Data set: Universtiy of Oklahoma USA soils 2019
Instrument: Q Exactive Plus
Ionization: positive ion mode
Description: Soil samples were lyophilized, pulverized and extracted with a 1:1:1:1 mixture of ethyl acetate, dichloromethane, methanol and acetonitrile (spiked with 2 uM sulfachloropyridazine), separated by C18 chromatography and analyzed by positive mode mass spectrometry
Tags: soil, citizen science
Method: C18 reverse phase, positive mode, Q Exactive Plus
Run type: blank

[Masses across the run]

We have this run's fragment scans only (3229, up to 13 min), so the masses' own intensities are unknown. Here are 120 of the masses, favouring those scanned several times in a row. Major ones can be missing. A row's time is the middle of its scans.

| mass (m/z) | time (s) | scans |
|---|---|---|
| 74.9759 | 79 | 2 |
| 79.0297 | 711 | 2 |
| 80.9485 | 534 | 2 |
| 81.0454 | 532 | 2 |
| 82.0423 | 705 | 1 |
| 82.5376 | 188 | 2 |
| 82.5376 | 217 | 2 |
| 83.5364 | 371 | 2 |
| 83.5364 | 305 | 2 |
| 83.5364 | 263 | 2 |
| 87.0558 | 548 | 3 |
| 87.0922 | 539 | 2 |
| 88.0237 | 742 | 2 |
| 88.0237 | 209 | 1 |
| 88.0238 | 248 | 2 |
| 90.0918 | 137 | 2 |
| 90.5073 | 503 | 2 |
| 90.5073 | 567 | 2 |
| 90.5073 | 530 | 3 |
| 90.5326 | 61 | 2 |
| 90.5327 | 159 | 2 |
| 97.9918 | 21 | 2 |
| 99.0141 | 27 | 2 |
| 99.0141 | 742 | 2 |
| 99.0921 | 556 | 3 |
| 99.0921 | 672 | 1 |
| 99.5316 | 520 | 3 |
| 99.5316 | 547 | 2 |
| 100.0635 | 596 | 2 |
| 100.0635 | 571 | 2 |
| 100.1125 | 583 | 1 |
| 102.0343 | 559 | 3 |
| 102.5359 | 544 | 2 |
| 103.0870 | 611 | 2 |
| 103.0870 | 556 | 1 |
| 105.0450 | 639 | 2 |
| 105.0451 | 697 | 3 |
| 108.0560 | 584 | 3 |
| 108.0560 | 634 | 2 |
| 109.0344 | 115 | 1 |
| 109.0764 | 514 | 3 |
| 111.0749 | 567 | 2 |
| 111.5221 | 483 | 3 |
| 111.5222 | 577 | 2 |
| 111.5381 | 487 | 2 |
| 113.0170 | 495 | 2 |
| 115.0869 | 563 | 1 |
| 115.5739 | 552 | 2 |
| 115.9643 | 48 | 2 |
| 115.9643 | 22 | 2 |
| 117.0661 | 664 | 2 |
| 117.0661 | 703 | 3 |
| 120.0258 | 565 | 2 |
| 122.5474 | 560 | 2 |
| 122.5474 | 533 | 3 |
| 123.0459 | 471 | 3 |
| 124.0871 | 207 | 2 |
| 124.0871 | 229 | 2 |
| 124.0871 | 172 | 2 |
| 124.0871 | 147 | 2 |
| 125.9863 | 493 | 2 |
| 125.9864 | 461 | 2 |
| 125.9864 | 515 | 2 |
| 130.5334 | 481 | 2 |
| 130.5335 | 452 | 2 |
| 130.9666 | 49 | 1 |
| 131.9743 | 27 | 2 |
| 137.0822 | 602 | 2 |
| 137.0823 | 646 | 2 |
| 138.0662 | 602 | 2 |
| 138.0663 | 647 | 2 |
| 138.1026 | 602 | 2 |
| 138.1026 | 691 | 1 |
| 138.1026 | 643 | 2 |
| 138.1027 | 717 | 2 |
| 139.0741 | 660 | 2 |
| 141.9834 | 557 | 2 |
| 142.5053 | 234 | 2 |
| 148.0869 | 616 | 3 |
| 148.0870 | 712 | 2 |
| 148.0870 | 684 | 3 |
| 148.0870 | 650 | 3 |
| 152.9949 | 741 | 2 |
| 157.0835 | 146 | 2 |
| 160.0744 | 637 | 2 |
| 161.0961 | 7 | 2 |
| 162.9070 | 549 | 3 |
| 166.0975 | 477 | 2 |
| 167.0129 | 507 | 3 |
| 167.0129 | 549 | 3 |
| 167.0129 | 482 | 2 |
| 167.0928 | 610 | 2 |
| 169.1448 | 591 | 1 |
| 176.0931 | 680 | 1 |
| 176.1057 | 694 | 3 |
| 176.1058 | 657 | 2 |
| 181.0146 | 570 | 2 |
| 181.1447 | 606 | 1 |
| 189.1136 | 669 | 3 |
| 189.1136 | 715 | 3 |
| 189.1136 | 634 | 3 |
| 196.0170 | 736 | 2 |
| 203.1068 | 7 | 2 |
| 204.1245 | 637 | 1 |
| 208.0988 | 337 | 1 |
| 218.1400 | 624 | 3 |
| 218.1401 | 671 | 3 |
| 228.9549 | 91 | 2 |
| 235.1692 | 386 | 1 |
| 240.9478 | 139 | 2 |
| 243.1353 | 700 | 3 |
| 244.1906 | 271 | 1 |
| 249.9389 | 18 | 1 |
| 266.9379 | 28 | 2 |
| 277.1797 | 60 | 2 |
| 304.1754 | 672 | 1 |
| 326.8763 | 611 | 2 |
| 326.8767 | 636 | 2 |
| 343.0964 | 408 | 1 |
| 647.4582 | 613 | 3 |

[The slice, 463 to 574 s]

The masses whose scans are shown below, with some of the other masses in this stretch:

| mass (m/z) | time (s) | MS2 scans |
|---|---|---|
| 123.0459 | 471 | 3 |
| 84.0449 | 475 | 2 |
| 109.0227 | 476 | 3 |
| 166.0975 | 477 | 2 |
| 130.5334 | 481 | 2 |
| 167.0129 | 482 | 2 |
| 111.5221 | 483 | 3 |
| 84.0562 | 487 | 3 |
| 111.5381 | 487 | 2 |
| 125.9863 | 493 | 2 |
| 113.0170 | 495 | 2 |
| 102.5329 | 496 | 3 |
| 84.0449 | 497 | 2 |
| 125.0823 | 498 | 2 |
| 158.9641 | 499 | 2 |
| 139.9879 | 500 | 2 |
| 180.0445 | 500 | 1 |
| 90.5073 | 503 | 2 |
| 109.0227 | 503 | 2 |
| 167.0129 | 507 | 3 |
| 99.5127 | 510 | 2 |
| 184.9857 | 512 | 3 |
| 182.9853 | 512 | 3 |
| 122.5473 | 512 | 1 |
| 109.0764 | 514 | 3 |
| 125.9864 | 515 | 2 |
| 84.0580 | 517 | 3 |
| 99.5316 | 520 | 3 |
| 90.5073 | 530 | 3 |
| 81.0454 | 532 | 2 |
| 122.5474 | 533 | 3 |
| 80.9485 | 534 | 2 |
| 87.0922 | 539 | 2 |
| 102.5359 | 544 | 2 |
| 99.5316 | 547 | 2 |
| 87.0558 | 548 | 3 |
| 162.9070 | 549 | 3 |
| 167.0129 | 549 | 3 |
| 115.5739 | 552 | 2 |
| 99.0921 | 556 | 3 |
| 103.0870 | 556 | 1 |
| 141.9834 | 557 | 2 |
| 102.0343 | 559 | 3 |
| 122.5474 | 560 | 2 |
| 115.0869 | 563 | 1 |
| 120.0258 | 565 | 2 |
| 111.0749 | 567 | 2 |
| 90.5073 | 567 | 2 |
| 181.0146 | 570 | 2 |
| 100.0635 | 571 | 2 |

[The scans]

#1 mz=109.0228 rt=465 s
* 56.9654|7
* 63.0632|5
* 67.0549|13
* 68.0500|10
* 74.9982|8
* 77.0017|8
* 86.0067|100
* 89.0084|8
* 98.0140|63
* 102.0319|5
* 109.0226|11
Unassigned.

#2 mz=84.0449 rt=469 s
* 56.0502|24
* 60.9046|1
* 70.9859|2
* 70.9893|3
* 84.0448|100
Likely formula C4H5NO ([M+H]+, ion C4H6NO+). This scan alone may not settle the call. (p = 0.75).
Peak assignments: 84.0448 precursor; 56.0502 C3H6N+

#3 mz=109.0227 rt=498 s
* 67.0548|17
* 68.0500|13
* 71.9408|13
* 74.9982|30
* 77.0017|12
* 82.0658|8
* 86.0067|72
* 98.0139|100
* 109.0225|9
No annotation.

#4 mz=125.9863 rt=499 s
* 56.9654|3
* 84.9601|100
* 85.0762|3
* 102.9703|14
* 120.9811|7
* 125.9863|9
Reads as calcium adduct ion (CaC3H4NO2+). (p = 0.65)

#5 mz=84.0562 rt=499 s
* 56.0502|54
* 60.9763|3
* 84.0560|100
Tentative composition C3H6N3+. This scan alone may not settle the call.

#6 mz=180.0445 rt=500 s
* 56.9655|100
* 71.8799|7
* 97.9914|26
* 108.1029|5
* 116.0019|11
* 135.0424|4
Reads as calcium adduct ion (CaC6H10N3O+). (p = 0.90)

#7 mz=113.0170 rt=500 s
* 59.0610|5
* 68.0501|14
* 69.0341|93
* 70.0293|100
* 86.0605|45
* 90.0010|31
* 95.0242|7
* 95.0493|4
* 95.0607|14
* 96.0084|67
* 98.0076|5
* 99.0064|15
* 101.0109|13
Unassigned.

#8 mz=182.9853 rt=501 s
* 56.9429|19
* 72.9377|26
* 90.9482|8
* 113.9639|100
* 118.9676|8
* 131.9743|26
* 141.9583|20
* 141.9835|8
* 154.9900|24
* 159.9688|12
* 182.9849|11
Reads as inorganic or metal-containing ion. (p = 0.80)

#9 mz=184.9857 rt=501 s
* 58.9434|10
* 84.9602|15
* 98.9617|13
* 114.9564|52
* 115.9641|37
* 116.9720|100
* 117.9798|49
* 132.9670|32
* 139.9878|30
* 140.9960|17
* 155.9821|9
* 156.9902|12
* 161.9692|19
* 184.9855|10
Reads as inorganic or metal-containing ion. (p = 0.80)

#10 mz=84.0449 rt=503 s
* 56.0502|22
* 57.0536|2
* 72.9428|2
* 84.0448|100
Likely formula C4H5NO ([M+H]+, ion C4H6NO+). This scan alone may not settle the call. (p = 0.78).
Peak assignments: 84.0448 precursor; 56.0502 C3H6N+

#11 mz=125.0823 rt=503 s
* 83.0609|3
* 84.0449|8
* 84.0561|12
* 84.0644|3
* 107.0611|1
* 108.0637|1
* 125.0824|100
By mass alone: 84.0449 C4H6NO+, 83.0609 C4H7N2+. Possible markers: 84.0449 (glutamate or glutamine fragment).

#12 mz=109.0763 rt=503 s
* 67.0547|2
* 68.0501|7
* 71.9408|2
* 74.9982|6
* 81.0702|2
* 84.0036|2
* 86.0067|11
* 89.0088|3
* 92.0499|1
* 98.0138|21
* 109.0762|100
Ion formula C6H9N2+; adduct and structure open.

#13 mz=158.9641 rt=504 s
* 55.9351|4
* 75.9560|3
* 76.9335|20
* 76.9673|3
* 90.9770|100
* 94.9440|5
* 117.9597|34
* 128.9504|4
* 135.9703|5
Reads as salt cluster ion. (p = 0.80)

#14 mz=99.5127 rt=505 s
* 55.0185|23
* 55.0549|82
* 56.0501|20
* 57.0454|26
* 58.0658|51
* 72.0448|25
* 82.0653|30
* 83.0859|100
Not annotated.

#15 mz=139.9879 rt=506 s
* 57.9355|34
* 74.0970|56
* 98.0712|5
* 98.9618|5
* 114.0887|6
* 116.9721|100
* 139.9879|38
Reads as inorganic or metal-containing ion. This scan alone may not settle the call. (p = 0.71)

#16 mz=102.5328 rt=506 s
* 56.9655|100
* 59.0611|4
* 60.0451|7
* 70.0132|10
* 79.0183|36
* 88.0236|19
No confident match or formula.

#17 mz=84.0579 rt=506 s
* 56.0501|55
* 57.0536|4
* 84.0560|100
Likely formula C3H5N3 ([M+H]+, ion C3H6N3+).

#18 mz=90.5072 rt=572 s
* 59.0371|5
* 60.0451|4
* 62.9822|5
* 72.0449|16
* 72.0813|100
Unassigned.

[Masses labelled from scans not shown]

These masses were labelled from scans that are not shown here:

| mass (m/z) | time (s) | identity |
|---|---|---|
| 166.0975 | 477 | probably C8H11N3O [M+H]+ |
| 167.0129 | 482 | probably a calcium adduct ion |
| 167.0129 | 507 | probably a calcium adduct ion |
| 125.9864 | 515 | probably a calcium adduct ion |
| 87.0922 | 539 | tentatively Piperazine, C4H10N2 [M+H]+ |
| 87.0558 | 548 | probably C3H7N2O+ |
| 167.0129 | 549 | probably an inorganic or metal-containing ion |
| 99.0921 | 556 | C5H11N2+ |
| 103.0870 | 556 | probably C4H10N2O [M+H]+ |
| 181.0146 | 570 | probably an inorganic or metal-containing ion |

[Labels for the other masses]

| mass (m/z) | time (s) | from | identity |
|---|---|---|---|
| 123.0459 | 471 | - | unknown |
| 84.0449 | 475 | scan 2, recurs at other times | probably C4H5NO [M+H]+ (perhaps background, or a peak's tail) |
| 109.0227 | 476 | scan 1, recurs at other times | unknown (perhaps background, or a peak's tail) |
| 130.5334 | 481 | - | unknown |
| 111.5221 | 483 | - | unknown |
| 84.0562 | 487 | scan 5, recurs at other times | tentatively C3H6N3+ (perhaps background, or a peak's tail) |
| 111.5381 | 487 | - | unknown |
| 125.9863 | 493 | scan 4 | probably a calcium adduct ion |
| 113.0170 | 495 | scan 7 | unknown |
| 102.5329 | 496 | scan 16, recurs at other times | unknown (perhaps background, or a peak's tail) |
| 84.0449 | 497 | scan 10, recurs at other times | probably C4H5NO [M+H]+ (perhaps background, or a peak's tail) |
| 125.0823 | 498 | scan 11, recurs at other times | unknown (perhaps background, or a peak's tail) |
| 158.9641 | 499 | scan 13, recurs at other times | probably a salt cluster ion (perhaps background, or a peak's tail) |
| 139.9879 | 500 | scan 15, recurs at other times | probably an inorganic or metal-containing ion (perhaps background, or a peak's tail) |
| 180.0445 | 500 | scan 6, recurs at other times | probably a calcium adduct ion (perhaps background, or a peak's tail) |
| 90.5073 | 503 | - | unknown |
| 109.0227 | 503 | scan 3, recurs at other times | unknown (perhaps background, or a peak's tail) |
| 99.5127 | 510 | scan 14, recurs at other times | unknown (perhaps background, or a peak's tail) |
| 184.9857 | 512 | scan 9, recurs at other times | probably an inorganic or metal-containing ion (perhaps background, or a peak's tail) |
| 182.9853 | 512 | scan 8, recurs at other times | probably an inorganic or metal-containing ion (perhaps background, or a peak's tail) |
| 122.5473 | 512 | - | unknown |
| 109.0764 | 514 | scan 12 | probably C6H9N2+ |
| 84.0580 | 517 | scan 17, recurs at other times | probably C3H5N3 [M+H]+ (perhaps background, or a peak's tail) |
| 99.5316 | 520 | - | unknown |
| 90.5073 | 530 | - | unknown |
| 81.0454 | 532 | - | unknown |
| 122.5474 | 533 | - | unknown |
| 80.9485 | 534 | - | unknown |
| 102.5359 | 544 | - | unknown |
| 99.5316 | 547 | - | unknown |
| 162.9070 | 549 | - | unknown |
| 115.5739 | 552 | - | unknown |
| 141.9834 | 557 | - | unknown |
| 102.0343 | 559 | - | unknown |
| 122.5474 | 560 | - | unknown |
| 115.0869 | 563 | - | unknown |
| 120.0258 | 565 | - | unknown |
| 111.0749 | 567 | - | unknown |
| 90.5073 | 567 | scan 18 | unknown |
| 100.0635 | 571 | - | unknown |